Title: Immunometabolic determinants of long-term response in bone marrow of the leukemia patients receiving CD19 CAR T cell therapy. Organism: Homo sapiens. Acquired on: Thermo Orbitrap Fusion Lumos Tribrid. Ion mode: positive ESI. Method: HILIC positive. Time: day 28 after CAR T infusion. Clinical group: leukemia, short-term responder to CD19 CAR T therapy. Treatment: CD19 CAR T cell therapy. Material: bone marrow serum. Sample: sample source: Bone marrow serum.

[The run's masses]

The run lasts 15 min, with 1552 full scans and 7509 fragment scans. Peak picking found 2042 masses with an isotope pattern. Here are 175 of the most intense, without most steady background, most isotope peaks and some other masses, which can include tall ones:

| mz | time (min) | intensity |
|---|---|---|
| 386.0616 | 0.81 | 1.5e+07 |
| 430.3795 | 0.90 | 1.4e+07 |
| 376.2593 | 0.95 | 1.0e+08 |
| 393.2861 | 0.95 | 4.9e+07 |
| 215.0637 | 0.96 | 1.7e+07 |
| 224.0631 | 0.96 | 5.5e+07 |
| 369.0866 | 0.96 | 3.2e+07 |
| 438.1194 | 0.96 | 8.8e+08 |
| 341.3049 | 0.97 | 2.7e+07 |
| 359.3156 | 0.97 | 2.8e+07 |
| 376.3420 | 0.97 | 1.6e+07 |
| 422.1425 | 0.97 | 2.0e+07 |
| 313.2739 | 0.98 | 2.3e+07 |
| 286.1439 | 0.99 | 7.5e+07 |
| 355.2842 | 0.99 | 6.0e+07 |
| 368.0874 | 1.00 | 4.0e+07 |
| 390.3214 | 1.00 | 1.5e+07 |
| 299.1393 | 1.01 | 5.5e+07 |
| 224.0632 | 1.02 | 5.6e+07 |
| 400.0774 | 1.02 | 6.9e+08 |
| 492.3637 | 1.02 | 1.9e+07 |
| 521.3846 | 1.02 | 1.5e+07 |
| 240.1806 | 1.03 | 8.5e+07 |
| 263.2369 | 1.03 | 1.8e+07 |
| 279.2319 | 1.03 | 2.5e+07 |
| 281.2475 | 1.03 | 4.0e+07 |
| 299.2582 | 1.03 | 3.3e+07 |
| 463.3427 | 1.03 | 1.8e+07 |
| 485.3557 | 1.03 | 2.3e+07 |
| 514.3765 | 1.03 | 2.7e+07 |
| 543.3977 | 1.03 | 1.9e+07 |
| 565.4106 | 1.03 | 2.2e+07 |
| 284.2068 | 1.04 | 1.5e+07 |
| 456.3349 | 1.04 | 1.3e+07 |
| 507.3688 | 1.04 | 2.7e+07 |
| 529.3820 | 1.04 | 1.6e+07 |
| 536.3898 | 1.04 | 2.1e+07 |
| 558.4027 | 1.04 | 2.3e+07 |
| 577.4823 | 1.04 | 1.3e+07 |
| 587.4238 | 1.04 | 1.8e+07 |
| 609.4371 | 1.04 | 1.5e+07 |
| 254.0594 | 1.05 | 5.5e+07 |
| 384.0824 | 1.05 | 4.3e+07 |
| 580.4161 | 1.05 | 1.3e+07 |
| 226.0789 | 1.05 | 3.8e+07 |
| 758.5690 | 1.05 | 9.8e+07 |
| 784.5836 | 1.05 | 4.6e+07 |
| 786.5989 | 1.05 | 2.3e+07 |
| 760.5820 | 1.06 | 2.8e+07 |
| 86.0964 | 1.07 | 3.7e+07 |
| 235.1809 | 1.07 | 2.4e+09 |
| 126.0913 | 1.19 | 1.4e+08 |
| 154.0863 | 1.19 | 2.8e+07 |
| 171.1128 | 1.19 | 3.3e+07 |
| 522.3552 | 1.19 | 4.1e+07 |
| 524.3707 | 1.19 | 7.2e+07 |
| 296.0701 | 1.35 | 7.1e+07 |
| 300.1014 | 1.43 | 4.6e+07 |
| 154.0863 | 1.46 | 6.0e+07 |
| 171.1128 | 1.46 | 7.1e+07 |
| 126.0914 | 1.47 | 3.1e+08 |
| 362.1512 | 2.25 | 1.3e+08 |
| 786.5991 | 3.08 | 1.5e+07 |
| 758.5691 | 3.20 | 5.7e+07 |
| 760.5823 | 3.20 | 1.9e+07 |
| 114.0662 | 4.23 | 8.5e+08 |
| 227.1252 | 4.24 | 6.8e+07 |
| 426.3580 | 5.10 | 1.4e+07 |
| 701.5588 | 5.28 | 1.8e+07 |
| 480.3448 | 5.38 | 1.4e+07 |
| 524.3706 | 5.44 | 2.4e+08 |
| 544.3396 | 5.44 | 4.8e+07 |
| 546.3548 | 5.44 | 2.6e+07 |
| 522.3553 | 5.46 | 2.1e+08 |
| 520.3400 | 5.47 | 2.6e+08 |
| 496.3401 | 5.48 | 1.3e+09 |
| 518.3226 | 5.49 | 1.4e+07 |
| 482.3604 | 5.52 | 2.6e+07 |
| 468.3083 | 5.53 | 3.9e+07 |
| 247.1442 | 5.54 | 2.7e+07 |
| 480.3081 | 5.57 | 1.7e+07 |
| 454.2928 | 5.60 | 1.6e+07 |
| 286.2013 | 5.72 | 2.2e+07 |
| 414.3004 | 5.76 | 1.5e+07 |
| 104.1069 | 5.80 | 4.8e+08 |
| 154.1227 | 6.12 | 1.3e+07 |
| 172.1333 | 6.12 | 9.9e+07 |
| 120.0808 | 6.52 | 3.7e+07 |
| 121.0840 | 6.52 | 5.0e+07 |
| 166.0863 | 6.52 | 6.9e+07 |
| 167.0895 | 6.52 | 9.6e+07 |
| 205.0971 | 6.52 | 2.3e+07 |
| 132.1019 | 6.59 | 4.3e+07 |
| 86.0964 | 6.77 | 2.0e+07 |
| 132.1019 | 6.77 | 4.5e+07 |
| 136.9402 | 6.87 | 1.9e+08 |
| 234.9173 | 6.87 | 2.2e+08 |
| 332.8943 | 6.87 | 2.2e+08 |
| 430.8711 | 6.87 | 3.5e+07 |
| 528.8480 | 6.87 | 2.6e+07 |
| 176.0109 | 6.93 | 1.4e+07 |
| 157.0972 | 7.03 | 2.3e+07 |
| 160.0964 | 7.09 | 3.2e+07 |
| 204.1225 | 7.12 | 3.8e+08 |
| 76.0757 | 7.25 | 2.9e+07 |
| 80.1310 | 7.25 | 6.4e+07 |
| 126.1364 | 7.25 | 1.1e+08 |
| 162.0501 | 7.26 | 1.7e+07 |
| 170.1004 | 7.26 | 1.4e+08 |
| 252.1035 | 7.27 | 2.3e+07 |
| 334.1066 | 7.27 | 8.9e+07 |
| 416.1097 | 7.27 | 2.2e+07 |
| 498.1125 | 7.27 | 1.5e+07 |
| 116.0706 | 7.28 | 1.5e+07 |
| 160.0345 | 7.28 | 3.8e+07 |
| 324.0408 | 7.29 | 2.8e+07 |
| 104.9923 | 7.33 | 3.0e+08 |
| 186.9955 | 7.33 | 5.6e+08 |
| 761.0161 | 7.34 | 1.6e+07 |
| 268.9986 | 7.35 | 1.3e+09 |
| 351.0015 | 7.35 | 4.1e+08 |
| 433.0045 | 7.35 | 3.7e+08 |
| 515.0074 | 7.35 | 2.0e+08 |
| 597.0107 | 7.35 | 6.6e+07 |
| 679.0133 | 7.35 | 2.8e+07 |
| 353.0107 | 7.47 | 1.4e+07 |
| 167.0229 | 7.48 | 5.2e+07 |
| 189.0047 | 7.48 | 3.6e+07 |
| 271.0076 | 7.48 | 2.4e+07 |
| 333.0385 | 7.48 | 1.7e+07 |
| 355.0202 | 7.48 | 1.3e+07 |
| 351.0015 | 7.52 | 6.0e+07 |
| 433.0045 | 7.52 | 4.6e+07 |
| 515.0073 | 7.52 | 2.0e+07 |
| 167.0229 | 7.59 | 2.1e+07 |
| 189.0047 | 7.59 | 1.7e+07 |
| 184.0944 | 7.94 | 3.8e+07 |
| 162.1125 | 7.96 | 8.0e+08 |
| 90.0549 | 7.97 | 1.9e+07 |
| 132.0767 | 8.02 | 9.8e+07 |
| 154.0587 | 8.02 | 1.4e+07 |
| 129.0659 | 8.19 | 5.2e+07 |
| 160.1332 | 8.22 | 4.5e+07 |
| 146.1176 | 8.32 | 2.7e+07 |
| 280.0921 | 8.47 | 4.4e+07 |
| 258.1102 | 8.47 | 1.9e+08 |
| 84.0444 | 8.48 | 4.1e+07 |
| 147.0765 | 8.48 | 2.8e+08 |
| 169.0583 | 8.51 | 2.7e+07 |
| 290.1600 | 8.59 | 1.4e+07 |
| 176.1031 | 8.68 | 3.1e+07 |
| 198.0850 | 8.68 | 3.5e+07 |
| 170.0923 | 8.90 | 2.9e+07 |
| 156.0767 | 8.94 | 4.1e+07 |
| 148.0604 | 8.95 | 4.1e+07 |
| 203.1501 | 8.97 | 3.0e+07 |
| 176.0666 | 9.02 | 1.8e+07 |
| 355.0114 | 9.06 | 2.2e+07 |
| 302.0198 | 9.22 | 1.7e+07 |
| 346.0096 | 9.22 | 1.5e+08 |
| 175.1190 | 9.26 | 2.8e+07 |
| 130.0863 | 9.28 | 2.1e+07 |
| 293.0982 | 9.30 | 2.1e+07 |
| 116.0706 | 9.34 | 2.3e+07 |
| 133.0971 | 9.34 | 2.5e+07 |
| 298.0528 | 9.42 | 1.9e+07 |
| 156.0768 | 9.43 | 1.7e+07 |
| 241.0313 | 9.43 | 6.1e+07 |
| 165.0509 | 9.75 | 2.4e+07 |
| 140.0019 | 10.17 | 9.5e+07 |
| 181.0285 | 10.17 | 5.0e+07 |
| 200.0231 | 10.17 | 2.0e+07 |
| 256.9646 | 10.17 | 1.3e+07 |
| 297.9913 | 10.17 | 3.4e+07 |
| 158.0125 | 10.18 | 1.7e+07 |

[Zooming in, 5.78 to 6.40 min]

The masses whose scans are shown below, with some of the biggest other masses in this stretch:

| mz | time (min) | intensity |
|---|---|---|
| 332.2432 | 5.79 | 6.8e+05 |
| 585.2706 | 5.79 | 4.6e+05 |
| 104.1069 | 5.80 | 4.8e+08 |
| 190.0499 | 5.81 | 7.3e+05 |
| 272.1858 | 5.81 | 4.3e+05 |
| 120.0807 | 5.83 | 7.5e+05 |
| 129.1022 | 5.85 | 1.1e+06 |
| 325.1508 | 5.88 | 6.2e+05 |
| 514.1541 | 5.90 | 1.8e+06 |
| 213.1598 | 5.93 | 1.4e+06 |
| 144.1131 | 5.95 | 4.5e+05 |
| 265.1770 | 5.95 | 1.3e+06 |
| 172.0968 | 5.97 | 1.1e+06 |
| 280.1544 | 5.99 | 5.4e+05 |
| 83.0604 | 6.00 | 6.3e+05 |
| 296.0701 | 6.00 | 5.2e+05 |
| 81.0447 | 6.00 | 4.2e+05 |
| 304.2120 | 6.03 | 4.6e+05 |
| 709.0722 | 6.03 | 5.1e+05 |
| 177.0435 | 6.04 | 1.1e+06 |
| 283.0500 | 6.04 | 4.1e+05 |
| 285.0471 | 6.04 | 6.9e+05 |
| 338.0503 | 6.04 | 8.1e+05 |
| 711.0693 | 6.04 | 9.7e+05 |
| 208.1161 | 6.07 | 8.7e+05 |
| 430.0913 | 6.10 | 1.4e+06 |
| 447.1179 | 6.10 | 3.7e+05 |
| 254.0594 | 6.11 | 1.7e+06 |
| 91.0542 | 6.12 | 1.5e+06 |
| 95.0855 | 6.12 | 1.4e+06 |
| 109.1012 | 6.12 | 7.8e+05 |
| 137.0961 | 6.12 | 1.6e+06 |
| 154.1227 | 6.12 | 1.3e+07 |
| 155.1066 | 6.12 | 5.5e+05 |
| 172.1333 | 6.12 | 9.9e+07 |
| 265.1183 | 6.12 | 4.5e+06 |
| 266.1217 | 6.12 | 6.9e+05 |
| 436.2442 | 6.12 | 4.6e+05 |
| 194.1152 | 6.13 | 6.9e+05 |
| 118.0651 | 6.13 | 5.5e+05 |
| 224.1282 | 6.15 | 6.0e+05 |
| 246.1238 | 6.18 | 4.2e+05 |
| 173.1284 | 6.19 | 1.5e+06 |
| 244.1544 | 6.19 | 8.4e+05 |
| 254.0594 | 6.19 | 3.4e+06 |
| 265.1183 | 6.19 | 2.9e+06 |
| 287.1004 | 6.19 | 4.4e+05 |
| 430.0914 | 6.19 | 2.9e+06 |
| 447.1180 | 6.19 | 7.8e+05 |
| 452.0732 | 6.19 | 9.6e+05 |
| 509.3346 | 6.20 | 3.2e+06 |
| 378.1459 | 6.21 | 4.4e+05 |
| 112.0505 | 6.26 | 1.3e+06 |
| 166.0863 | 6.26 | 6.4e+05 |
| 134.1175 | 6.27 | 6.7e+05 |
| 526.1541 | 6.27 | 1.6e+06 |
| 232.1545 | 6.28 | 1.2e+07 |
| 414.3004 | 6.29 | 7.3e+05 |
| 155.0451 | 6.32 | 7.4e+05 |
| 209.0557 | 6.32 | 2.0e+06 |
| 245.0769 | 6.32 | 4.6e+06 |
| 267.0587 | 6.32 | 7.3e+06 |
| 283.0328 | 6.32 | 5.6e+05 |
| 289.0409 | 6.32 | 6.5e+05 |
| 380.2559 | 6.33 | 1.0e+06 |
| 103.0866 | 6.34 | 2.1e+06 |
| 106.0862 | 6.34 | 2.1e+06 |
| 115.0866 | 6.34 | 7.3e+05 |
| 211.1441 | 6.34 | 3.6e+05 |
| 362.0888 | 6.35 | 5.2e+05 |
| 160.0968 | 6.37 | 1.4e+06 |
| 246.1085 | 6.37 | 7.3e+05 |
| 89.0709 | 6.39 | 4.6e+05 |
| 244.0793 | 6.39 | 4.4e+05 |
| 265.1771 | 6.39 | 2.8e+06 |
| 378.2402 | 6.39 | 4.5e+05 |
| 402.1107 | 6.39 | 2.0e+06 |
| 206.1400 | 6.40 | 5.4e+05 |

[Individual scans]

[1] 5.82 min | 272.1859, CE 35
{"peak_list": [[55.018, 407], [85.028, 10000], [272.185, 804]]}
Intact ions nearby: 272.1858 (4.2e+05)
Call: Lipid: CAR 7:1 (C14H25NO4, [M+H]+). Double-bond position and branching are not determined.
Assigned peaks:
  55.018 C3H3O+
  85.028 C4H5O2+
  272.185 C14H26NO4+ precursor

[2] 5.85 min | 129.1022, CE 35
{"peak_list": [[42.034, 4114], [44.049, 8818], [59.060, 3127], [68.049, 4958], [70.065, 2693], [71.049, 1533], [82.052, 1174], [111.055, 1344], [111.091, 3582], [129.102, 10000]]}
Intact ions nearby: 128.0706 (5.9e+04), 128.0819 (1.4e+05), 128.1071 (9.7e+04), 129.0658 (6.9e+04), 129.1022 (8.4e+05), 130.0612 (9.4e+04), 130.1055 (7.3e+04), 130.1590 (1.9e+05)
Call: C6H13N2O+; most likely C6H12N2O as [M+H]+. No structure assigned.
Assigned peaks:
  42.034 C2H4N+
  44.049 C2H6N+
  59.060 C2H7N2+
  68.049 C4H6N+
  70.065 C4H8N+
  71.049 C4H7O+
  111.091 C6H11N2+
  129.102 C6H13N2O+ precursor
Ranked candidates for C6H12N2O [M+H]+:
  0.10 CC1=NC(C)CC(O)N1 (in silico)
  0.04 N-ethenyl-2-hydroxy-N'-methylpropanimidamide, C=CNC(=NC)C(C)O
  0.86 other

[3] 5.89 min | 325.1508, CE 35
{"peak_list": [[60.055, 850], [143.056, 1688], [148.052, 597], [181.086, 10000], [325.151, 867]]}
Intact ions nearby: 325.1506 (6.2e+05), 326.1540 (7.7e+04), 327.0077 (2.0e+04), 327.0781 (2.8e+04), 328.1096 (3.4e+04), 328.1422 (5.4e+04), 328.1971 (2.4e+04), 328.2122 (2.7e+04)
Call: Ion formula probably C14H21N4O5+.
Assigned peaks:
  143.056 C4H7N4O2+
  181.086 C10H13O3+
  325.151 C14H21N4O5+ precursor

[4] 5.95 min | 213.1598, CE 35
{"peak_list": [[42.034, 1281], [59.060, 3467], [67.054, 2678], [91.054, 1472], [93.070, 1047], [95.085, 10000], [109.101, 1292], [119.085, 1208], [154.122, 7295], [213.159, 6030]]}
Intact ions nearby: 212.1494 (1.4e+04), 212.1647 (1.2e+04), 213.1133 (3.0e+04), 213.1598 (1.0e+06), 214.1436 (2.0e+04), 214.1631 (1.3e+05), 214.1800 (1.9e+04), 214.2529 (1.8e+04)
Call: Composition C11H21N2O2+; not identified further.
Assigned peaks:
  42.034 C2H4N+
  59.060 C2H7N2+
  67.054 C5H7+
  91.054 C7H7+
  93.070 C7H9+
  95.085 C7H11+
  109.101 C8H13+
  119.085 C9H11+
  154.122 C9H16NO+
  213.159 C11H21N2O2+ precursor

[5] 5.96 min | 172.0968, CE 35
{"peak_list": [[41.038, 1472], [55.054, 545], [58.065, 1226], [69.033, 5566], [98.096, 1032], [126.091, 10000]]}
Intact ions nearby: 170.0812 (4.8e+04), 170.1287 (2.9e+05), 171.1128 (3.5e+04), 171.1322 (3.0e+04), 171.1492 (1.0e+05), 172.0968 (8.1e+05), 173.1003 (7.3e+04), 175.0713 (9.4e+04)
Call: C8H14NO3+; most likely C8H13NO3 as [M+H]+. No structure assigned. Likely class: Carboxylic acids and derivatives.
Assigned peaks:
  41.038 C3H5+
  55.054 C4H7+
  58.065 C3H8N+
  69.033 C4H5O+
  98.096 C6H12N+
  126.091 C7H12NO+

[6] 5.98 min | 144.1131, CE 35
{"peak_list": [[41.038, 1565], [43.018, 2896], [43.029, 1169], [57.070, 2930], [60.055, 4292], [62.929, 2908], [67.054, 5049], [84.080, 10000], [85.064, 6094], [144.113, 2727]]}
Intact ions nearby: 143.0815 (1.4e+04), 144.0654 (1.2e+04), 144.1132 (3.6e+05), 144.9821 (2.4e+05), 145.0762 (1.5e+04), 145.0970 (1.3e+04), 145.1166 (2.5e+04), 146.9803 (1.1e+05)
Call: C6H14N3O+; most likely C6H13N3O as [M+H]+. No structure assigned.
Assigned peaks:
  41.038 C3H5+
  43.018 C2H3O+
  57.070 C4H9+
  67.054 C5H7+
  84.080 C5H10N+
  85.064 C5H9O+
  144.113 C6H14N3O+ precursor

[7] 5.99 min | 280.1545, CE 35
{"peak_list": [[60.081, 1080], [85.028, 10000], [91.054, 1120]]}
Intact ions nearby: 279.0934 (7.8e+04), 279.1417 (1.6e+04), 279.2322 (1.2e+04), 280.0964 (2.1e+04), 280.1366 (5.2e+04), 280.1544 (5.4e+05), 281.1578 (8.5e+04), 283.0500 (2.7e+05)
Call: Composition C15H22NO4+; not identified further. Likely class: Fatty Acyls.
Assigned peaks:
  60.081 C3H10N+
  85.028 C4H5O2+
  91.054 C7H7+

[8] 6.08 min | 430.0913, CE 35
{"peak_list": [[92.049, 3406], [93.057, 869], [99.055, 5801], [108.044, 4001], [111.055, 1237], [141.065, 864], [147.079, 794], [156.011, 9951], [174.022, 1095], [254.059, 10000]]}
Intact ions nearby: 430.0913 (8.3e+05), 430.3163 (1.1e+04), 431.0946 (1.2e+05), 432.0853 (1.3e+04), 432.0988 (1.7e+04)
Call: [M+H]+ of C16H19N3O9S, probably Cc1cc(N(C2OC(C(=O)O)C(O)C(O)C2O)S(=O)(=O)c2ccc(N)cc2)no1. Likely class: Organooxygen compounds.
Assigned peaks:
  92.049 C6H6N+
  99.055 C4H7N2O+
  108.044 C6H6NO+
  111.055 C5H7N2O+
  141.065 C6H9N2O2+
  156.011 C6H6NO2S+
  174.022 C6H8NO3S+
  254.059 C10H12N3O3S+
Ranked candidates for C16H19N3O9S [M+H]+:
  0.72 Cc1cc(N(C2OC(C(=O)O)C(O)C(O)C2O)S(=O)(=O)c2ccc(N)cc2)no1
  0.04 Cc1cc(N(C(=O)C2OC(O)C(O)C(O)C2O)S(=O)(=O)c2ccc(N)cc2)no1
  0.24 other

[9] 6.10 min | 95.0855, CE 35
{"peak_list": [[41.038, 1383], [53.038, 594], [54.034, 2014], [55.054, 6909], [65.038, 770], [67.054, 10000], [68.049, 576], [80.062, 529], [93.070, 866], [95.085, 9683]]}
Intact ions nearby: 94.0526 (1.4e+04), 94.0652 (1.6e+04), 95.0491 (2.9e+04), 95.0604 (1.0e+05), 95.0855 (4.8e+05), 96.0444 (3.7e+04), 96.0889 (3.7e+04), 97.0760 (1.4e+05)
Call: Composition C7H11+; not identified further.
Assigned peaks:
  41.038 C3H5+
  53.038 C4H5+
  55.054 C4H7+
  65.038 C5H5+
  67.054 C5H7+
  95.085 C7H11+ precursor

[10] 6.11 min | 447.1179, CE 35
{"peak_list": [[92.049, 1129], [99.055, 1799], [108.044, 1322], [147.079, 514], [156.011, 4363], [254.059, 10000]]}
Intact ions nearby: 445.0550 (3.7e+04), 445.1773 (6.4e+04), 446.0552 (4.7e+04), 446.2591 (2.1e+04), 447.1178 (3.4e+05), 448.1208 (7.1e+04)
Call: Appears at about the same time as scan 8, and together they fit one molecule, C16H19N3O9S, as [M+H]+ there and [M+NH4]+ here. [M+NH4]+ of C16H19N3O9S, probably Cc1cc(N(C2OC(C(=O)O)C(O)C(O)C2O)S(=O)(=O)c2ccc(N)cc2)no1.
Assigned peaks:
  92.049 C6H6N+
  99.055 C4H7N2O+
  108.044 C6H6NO+
  156.011 C6H6NO2S+
  254.059 C10H12N3O3S+
Ranked candidates for C16H19N3O9S [M+NH4]+:
  0.72 Cc1cc(N(C2OC(C(=O)O)C(O)C(O)C2O)S(=O)(=O)c2ccc(N)cc2)no1
  0.28 other

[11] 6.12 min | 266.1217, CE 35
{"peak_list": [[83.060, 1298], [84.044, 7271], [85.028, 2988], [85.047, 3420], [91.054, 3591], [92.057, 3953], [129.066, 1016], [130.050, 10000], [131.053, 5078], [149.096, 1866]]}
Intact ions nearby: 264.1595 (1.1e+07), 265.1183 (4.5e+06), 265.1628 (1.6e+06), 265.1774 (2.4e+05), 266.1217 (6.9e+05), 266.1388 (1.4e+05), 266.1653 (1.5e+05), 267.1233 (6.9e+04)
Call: [M+H]+ of C13H16N2O4, probably Phenylacetylglutamine, NC(=O)CCC(NC(=O)Cc1ccccc1)C(=O)O. Likely class: Carboxylic acids and derivatives. The selected precursor is its M+1 isotope peak.

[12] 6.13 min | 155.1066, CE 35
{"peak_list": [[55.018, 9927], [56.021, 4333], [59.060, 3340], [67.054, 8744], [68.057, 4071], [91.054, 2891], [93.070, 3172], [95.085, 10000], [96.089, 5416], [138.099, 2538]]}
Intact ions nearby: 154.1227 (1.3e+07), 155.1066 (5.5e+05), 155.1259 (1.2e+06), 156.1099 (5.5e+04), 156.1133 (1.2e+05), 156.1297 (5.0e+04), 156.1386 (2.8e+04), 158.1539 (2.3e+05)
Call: C9H15O2+; most likely C9H14O2 as [M+H]+. No structure assigned. The spectrum may be mixed.
Assigned peaks:
  55.018 C3H3O+
  67.054 C5H7+
  91.054 C7H7+
  93.070 C7H9+
  95.085 C7H11+
Ranked candidates for C9H14O2 [M+H]+:
  0.09 Octahydrocoumarin, trans-(-)-, O=C1CCC2CCCCC2O1
  0.05 3-cyclohexylprop-2-enoic acid, O=C(O)C=CC1CCCCC1
  0.86 other

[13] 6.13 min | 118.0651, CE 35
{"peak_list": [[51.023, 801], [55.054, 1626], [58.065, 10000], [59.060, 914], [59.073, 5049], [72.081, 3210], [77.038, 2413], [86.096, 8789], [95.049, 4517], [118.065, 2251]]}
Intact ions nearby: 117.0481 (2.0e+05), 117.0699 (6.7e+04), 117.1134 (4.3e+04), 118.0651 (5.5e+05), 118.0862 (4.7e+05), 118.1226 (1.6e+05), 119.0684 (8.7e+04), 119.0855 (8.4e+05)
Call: Composition C8H8N+; not identified further. The spectrum may be mixed.

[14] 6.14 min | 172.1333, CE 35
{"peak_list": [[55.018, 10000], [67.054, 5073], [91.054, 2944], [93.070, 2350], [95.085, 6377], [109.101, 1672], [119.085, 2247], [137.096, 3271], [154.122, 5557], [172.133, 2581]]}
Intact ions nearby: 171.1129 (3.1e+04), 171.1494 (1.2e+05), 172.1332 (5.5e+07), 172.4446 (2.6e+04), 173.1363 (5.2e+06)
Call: gabapentin, C9H17NO2, [M+H]+, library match (level 2). SMILES NCC1(CC(=O)O)CCCCC1. Belongs to Carboxylic acids and derivatives.
Assigned peaks:
  55.018 C3H3O+
  67.054 C5H7+
  91.054 C7H7+
  93.070 C7H9+
  95.085 C7H11+
  109.101 C8H13+
  119.085 C9H11+
  137.096 C9H13O+
  154.122 C9H16NO+
  172.133 C9H18NO2+ precursor

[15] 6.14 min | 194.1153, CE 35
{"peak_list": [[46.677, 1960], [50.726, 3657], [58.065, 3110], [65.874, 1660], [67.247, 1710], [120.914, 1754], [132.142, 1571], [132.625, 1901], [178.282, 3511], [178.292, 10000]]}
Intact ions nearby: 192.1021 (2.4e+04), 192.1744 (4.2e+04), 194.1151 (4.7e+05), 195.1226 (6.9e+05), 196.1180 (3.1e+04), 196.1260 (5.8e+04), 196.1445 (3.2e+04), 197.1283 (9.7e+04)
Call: Appears at about the same time as scan 14, and together they fit one molecule, C9H17NO2, as [M+H]+ there and [M+Na]+ here. The ion is then C9H17NNaO2+.

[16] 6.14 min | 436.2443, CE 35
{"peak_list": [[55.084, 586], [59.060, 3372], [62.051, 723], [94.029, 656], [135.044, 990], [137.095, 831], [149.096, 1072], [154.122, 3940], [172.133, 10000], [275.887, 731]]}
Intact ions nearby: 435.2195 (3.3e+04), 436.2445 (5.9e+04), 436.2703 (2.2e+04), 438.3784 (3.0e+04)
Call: Formula candidates: C22H34N3O6+, score 0.55. Top candidate: [M+H]+ of C22H33N3O6. If C22H34N3O6+: assigned ions: 172.133 C9H18NO2+, 154.122 C9H16NO+, 149.096 C10H13O+, 137.095 C9H13O+, 135.044 C8H7O2+, 94.029 C5H4NO+, 59.060 C2H7N2+.

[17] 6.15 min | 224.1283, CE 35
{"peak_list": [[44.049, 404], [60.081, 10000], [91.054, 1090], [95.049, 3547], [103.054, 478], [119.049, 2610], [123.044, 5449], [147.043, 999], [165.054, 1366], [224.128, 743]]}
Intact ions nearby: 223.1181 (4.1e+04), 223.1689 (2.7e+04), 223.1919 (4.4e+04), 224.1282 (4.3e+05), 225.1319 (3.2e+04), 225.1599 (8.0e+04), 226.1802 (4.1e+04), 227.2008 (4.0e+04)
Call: Composition C12H18NO3+; not identified further. Likely class: Carboxylic acids and derivatives.
Assigned peaks:
  44.049 C2H6N+
  60.081 C3H10N+
  91.054 C7H7+
  95.049 C6H7O+
  103.054 C8H7+
  119.049 C8H7O+
  123.044 C7H7O2+
  147.043 C9H7O2+
  165.054 C9H9O3+
  224.128 C12H18NO3+ precursor

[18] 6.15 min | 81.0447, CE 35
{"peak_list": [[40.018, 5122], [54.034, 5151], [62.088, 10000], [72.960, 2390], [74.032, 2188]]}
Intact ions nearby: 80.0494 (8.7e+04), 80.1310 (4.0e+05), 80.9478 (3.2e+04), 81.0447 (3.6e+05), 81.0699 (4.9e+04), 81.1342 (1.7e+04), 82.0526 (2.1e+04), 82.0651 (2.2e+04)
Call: Ion formula probably C4H5N2+. Possibly formed in the source. Some main peaks are unassigned, so the spectrum may be mixed.

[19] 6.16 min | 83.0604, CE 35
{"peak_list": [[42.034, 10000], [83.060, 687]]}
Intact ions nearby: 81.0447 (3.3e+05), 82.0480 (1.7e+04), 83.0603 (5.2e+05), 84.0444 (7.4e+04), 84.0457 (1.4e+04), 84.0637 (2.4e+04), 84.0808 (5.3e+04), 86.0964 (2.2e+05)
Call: Composition C4H7N2+; not identified further.
Assigned peaks:
  42.034 C2H4N+
  83.060 C4H7N2+ precursor

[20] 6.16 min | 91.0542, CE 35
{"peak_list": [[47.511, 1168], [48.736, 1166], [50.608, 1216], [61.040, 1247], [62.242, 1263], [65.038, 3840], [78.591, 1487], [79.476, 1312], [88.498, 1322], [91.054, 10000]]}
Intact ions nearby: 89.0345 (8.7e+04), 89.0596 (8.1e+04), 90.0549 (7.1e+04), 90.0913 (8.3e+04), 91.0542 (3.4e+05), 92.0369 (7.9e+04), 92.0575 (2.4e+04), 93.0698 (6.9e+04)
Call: Comes out with scan 14, which has this ion among its fragments, so it may be a piece broken off in the ion source. From this scan alone: Composition C7H7+; not identified further. This scan alone may not settle the call.

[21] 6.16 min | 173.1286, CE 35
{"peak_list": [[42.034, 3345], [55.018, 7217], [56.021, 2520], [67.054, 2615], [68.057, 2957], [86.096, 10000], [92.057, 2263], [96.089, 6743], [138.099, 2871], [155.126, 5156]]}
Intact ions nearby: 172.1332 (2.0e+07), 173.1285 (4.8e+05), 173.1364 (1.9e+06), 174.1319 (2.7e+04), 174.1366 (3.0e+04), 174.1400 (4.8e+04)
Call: C8H17N2O2+; most likely C8H16N2O2 as [M+H]+. No structure assigned. This scan alone may not settle the call. The spectrum may be mixed.
Assigned peaks:
  42.034 C2H4N+
  55.018 C3H3O+
  67.054 C5H7+
  86.096 C5H12N+
Ranked candidates for C8H16N2O2 [M+H]+:
  0.10 CC(N)=NC(CC(C)C)C(=O)O (in silico)
  0.90 other

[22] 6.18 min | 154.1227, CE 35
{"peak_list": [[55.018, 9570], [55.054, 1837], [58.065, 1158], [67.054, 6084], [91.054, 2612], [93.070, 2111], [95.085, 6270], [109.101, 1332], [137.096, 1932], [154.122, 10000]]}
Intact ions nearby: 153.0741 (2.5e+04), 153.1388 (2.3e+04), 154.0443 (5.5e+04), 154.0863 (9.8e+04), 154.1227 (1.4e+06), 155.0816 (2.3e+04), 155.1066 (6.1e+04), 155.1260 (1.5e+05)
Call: Comes out with scan 14, and together they fit one molecule, C9H17NO2, as [M+H]+ there and [M+H-H2O]+ here. The ion is then C9H16NO+.
Assigned peaks:
  55.018 C3H3O+
  55.054 C4H7+
  58.065 C3H8N+
  67.054 C5H7+
  91.054 C7H7+
  93.070 C7H9+
  95.085 C7H11+
  109.101 C8H13+
  137.096 C9H13O+
  154.122 C9H16NO+ precursor

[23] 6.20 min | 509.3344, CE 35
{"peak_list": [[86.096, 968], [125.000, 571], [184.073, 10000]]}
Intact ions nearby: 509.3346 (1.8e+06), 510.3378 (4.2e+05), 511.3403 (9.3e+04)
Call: Composition C24H50N2O7P+; not identified further.
Assigned peaks:
  86.096 C5H12N+
  125.000 C2H6O4P+
  184.073 C5H15NO4P+
Ranked candidates for C24H49N2O7P [M+H]+:
  0.14 CCCCCCCCCCCCCCCC(=O)NC(COP(=O)([O-])OCC[N+](C)(C)C)C(=O)O
  0.86 other

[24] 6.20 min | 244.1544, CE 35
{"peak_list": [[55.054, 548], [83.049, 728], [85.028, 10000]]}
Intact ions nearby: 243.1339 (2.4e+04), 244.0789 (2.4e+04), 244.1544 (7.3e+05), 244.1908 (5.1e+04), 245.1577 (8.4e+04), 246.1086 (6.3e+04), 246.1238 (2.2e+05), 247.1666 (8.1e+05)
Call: [M]+ of CAR 5:1, C12H22NO4; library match, given at the level the spectrum supports. The chain is known only by its carbons and double bonds. Class: acylcarnitine.
Assigned peaks:
  55.054 C4H7+
  83.049 C5H7O+
  85.028 C4H5O2+

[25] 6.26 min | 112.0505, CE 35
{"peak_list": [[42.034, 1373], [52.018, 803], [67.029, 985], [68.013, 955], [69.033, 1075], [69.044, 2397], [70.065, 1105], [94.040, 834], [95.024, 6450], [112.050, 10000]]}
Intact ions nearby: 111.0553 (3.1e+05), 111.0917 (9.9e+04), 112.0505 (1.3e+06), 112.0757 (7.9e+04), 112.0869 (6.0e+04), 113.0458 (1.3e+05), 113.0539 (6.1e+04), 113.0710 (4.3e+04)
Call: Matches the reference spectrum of Cytosine. Formula C4H5N3O, ion [M+H]+, structure Nc1ccnc(=O)[nH]1. Class: Organoheterocyclic compounds > Diazines.
Assigned peaks:
  42.034 C2H4N+
  52.018 C3H2N+
  67.029 C3H3N2+
  68.013 C3H2NO+
  69.044 C3H5N2+
  94.040 C4H4N3+
  95.024 C4H3N2O+
  112.050 C4H6N3O+ precursor

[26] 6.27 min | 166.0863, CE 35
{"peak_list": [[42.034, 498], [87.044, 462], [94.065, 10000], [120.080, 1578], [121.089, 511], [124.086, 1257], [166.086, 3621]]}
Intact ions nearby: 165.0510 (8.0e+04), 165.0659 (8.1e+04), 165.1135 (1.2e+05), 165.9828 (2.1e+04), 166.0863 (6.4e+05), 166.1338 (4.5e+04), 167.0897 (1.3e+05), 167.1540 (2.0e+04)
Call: Composition C9H12NO2+; not identified further.
Assigned peaks:
  42.034 C2H4N+
  87.044 C4H7O2+
  94.065 C6H8N+
  120.080 C8H10N+
  166.086 C9H12NO2+ precursor
Ranked candidates for C9H12NO2 [M]+:
  0.05 Cc1cc[n+](C(C)C(=O)O)cc1 (in silico)
  0.04 Cc1cccc[n+]1C(C)C(=O)O (in silico)
  0.04 3-(4-methylpyridin-1-ium-1-yl)propanoic acid, Cc1cc[n+](CCC(=O)O)cc1
  0.04 2-(3-methylpyridin-1-ium-1-yl)propanoic acid, Cc1ccc[n+](C(C)C(=O)O)c1
  0.83 other

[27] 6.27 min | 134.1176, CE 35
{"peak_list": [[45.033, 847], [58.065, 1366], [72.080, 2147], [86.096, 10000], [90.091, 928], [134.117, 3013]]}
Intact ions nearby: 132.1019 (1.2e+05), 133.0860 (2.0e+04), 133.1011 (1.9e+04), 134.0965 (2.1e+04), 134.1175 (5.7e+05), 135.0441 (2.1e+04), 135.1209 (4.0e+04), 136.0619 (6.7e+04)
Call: Composition C6H16NO2+; not identified further. Likely class: Organonitrogen compounds.
Assigned peaks:
  45.033 C2H5O+
  58.065 C3H8N+
  72.080 C4H10N+
  86.096 C5H12N+
  90.091 C4H12NO+
  134.117 C6H16NO2+ precursor

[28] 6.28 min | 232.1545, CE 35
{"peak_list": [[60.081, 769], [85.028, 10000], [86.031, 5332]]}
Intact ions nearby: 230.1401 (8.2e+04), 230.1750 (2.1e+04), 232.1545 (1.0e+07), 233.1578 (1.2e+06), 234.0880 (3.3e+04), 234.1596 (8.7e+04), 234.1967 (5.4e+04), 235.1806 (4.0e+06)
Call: C11H21NO4, seen as [M+H]+: CAR 4:0. The spectrum gives chain length, not branching or attachment site. Class: acylcarnitine.
Assigned peaks:
  60.081 C3H10N+
  85.028 C4H5O2+

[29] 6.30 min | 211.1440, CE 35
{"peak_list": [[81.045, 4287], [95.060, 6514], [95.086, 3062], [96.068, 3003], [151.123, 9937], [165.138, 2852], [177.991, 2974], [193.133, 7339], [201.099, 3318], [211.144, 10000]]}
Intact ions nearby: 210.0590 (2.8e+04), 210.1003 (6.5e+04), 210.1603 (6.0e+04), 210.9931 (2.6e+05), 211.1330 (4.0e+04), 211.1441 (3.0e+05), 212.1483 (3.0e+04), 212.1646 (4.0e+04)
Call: C11H19N2O2+; most likely C11H18N2O2 as [M+H]+. No structure assigned.
Assigned peaks:
  81.045 C4H5N2+
  95.060 C5H7N2+
  95.086 C7H11+
  151.123 C9H15N2+
  165.138 C10H17N2+
  193.133 C11H17N2O+
  211.144 C11H19N2O2+ precursor
Ranked candidates for C11H18N2O2 [M+H]+:
  0.14 CCCCCC(CC(=O)O)c1cnc[nH]1 (in silico)
  0.05 8-(1H-imidazol-5-yl)octanoic acid, O=C(O)CCCCCCCc1cnc[nH]1
  0.81 other

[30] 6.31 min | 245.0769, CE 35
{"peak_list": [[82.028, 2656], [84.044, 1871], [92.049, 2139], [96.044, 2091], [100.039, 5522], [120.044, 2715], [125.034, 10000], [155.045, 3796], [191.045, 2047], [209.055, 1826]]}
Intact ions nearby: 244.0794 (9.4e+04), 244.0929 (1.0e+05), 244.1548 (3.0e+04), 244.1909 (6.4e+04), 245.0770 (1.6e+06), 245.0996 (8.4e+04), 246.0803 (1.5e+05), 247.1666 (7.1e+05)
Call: Level 3: C9H12N2O6 | [M+H]+ | Pseudouridine or isomer | O=c1[nH]cc(C2OC(CO)C(O)C2O)c(=O)[nH]1. Belongs to Nucleoside and nucleotide analogues.
Assigned peaks:
  82.028 C4H4NO+
  84.044 C4H6NO+
  92.049 C6H6N+
  96.044 C5H6NO+
  120.044 C7H6NO+
  125.034 C5H5N2O2+
  155.045 C6H7N2O3+
  191.045 C9H7N2O3+

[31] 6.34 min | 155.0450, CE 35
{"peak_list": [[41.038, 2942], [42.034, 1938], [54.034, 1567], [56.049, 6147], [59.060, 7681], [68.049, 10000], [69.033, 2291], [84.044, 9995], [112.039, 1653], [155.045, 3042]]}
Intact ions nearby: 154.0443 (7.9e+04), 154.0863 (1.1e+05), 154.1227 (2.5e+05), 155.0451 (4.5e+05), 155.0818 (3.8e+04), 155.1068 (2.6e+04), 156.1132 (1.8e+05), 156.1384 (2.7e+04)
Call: Comes out with scan 30, which has this ion among its fragments, so it may be a piece broken off in the ion source. Going by this scan only: Composition C6H7N2O3+; not identified further.
Assigned peaks:
  41.038 C3H5+
  42.034 C2H4N+
  54.034 C3H4N+
  56.049 C3H6N+
  68.049 C4H6N+
  69.033 C4H5O+
  84.044 C4H6NO+
  112.039 C5H6NO2+
  155.045 C6H7N2O3+ precursor

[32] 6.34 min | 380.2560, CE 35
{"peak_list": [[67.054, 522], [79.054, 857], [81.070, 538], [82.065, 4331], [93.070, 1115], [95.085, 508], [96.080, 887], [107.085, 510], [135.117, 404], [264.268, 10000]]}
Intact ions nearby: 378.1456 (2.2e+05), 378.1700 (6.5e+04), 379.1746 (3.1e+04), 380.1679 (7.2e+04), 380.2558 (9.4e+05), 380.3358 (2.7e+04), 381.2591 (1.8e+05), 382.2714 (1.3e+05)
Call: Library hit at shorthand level: SPBP 18:1;O2 | C18H38NO5P | [M+H]+. (sphingoid base phosphate).
Assigned peaks:
  67.054 C5H7+
  79.054 C6H7+
  81.070 C6H9+
  82.065 C5H8N+
  93.070 C7H9+
  95.085 C7H11+
  96.080 C6H10N+
  107.085 C8H11+

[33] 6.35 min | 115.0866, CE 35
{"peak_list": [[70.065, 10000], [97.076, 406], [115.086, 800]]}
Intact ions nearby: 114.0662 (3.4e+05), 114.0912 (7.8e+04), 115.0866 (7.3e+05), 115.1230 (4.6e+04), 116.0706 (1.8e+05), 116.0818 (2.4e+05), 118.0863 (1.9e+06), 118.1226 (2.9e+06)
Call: Composition C5H11N2O+; not identified further. Likely class: Carboxylic acids and derivatives.
Assigned peaks:
  70.065 C4H8N+
  97.076 C5H9N2+
  115.086 C5H11N2O+ precursor
Ranked candidates:
  0.15 3-aminopiperidin-2-one, NC1CCCNC1=O as [M+H]+
  0.15 Ornithine, NCCCC(N)C(=O)O as [M+H-H2O]+
  0.04 prolinamide, NC(=O)C1CCCN1 as [M+H]+
  0.66 other

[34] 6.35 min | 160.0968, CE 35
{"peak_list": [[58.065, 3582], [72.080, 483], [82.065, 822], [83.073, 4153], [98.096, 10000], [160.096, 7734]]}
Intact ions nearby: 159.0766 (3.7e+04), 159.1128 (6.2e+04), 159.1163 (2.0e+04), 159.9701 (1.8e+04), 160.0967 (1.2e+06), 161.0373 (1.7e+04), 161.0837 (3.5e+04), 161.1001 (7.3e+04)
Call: Composition C7H14NO3+; not identified further.
Assigned peaks:
  58.065 C3H8N+
  72.080 C4H10N+
  82.065 C5H8N+
  98.096 C6H12N+
  160.096 C7H14NO3+ precursor
Ranked candidates:
  0.22 3-hydroxy-1,1-dimethylpyrrolidin-1-ium-2-carboxylate, C[N+]1(C)CCC(O)C1C(=O)[O-] as [M+H]+
  0.06 4-hydroxy-1,1-dimethyl-3-pyrrolidin-1-iumcarboxylic acid, C[N+]1(C)CC(O)C(C(=O)O)C1 as [M]+
  0.05 Betonicine, C[N+]1(C)CC(O)CC1C(=O)O as [M+H]+
  0.67 other

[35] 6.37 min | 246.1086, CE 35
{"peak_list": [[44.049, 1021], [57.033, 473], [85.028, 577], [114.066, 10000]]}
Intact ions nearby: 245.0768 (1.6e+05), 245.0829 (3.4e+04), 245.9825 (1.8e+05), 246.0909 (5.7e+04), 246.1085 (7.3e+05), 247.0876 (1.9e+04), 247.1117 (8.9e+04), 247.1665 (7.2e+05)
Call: C9H16N3O5+; most likely C9H15N3O5 as [M+H]+. No structure assigned.
Assigned peaks:
  44.049 C2H6N+
  57.033 C3H5O+
  85.028 C4H5O2+
  114.066 C4H8N3O+

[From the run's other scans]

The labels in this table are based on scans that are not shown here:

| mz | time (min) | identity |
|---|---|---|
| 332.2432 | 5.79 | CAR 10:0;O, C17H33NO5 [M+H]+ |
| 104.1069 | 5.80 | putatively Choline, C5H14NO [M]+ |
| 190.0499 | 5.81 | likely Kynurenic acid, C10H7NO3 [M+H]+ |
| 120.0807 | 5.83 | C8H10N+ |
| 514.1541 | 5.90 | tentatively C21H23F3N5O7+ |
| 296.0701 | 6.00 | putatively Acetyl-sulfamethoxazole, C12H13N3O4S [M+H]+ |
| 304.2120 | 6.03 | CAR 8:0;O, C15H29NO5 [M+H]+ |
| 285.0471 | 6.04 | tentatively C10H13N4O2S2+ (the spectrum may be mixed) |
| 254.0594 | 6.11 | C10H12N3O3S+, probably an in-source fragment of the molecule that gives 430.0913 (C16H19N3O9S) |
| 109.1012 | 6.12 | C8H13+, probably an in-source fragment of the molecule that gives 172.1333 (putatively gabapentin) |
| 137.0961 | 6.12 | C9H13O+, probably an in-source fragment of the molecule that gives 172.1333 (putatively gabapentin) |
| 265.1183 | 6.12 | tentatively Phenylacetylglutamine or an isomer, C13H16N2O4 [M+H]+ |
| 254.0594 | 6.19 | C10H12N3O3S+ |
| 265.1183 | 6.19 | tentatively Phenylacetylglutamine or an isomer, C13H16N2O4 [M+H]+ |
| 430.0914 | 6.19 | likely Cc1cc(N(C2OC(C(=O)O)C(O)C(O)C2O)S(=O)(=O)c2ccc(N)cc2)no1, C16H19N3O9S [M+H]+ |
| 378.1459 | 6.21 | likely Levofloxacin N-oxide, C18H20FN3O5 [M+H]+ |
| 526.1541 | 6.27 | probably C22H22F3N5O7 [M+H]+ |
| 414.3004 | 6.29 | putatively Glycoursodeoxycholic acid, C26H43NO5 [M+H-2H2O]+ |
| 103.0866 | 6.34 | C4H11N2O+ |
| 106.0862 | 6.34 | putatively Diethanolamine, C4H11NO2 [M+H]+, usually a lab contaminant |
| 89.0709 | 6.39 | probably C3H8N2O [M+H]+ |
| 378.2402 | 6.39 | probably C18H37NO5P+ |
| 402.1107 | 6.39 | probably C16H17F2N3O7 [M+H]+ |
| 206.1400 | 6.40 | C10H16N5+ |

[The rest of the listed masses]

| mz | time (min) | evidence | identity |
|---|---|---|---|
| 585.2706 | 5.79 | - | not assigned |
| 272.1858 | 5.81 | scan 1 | CAR 7:1, C14H25NO4 [M+H]+ |
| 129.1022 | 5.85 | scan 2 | probably C6H12N2O [M+H]+ |
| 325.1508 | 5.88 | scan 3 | tentatively C14H21N4O5+ |
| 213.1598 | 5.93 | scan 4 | C11H21N2O2+ |
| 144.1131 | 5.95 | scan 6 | probably C6H13N3O [M+H]+ |
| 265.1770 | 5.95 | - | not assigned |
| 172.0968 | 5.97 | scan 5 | probably C8H13NO3 [M+H]+ |
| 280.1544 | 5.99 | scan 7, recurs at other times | C15H22NO4+ (perhaps background, or a peak's tail) |
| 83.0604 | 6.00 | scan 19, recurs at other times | C4H7N2+ (perhaps background, or a peak's tail) |
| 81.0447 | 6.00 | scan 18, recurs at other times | tentatively C4H5N2+ (the spectrum may be mixed) (perhaps background, or a peak's tail) |
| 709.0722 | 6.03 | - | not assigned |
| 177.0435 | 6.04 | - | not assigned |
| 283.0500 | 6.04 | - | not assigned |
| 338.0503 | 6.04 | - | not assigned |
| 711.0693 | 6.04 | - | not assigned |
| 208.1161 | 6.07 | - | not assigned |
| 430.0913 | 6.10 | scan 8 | likely Cc1cc(N(C2OC(C(=O)O)C(O)C(O)C2O)S(=O)(=O)c2ccc(N)cc2)no1, C16H19N3O9S [M+H]+ |
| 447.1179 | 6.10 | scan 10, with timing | probably [M+NH4]+ of the molecule that gives 430.0913 (C16H19N3O9S) |
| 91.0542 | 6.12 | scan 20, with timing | C7H7+, probably an in-source fragment of the molecule that gives 172.1333 (putatively gabapentin) |
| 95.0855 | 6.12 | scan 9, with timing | C7H11+, probably an in-source fragment of the molecule that gives 172.1333 (putatively gabapentin) |
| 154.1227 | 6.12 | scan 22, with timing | probably [M+H-H2O]+ of the molecule that gives 172.1333 (putatively gabapentin) |
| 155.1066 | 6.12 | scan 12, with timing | probably [M+H-NH3]+ of the molecule that gives 172.1333 (putatively gabapentin) |
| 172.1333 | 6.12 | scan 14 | putatively gabapentin, C9H17NO2 [M+H]+ |
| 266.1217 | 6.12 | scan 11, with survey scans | probably an isotope peak of 265.1183 |
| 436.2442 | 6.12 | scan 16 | not assigned |
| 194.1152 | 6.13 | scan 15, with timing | probably [M+Na]+ of the molecule that gives 172.1333 (putatively gabapentin) |
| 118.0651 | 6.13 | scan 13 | probably C8H8N+ (the spectrum may be mixed) |
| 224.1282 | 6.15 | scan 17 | C12H18NO3+ |
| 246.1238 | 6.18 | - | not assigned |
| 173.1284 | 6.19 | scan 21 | probably C8H16N2O2 [M+H]+ (the spectrum may be mixed) |
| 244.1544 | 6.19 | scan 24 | putatively CAR 5:1, C12H22NO4 [M]+ |
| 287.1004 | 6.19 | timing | probably [M+Na]+ of the molecule that gives 265.1183 (tentatively Phenylacetylglutamine or an isomer) |
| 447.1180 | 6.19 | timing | probably [M+NH4]+ of the molecule that gives 430.0914 (C16H19N3O9S) |
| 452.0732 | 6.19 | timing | probably [M+Na]+ of the molecule that gives 430.0914 (C16H19N3O9S) |
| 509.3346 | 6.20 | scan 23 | C24H50N2O7P+ |
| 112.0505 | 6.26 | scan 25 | putatively Cytosine, C4H5N3O [M+H]+ |
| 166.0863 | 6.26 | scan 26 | C9H12NO2+ |
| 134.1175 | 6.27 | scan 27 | C6H16NO2+ |
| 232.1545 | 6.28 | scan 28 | putatively CAR 4:0, C11H21NO4 [M+H]+ |
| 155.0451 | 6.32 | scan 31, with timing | C6H7N2O3+, probably an in-source fragment of the molecule that gives 245.0769 (tentatively Pseudouridine or an isomer) |
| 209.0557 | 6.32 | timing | probably [M+H-2H2O]+ of the molecule that gives 245.0769 (tentatively Pseudouridine or an isomer) |
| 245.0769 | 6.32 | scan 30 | tentatively Pseudouridine or an isomer, C9H12N2O6 [M+H]+ |
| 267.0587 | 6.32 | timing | probably [M+Na]+ of the molecule that gives 245.0769 (tentatively Pseudouridine or an isomer) |
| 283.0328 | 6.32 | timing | probably [M+K]+ of the molecule that gives 245.0769 (tentatively Pseudouridine or an isomer) |
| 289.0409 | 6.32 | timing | probably [M+2Na-H]+ of the molecule that gives 245.0769 (tentatively Pseudouridine or an isomer) |
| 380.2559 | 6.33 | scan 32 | putatively SPBP 18:1;O2, C18H38NO5P [M+H]+ |
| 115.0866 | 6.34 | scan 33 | C5H11N2O+ |
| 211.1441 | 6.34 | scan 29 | probably C11H18N2O2 [M+H]+ |
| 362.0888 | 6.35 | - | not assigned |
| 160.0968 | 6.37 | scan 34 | C7H14NO3+ |
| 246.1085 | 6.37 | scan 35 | probably C9H15N3O5 [M+H]+ |
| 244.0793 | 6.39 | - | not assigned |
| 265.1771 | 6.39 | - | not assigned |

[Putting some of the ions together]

- At 6.10 min, 3 masses probably come from one molecule, likely Cc1cc(N(C2OC(C(=O)O)C(O)C(O)C2O)S(=O)(=O)c2ccc(N)cc2)no1 (C16H19N3O9S): 430.0913 [M+H]+, 447.1179 [M+NH4]+ and 254.0594 fragment.
- At 6.12 min, 8 masses probably come from one molecule, putatively gabapentin (C9H17NO2): 172.1333 [M+H]+, 194.1152 [M+Na]+, 154.1227 [M+H-H2O]+, 155.1066 [M+H-NH3]+, 91.0542 fragment, 95.0855 fragment, 109.1012 fragment and 137.0961 fragment.
- At 6.19 min, 3 masses probably come from one molecule, likely Cc1cc(N(C2OC(C(=O)O)C(O)C(O)C2O)S(=O)(=O)c2ccc(N)cc2)no1 (C16H19N3O9S): 430.0914 [M+H]+, 452.0732 [M+Na]+ and 447.1180 [M+NH4]+.
- At 6.19 min, 2 masses probably come from one molecule, tentatively Phenylacetylglutamine or an isomer (C13H16N2O4): 265.1183 [M+H]+ and 287.1004 [M+Na]+.
- At 6.32 min, 6 masses probably come from one molecule, tentatively Pseudouridine or an isomer (C9H12N2O6): 245.0769 [M+H]+, 267.0587 [M+Na]+, 283.0328 [M+K]+, 209.0557 [M+H-2H2O]+, 289.0409 [M+2Na-H]+ and 155.0451 fragment.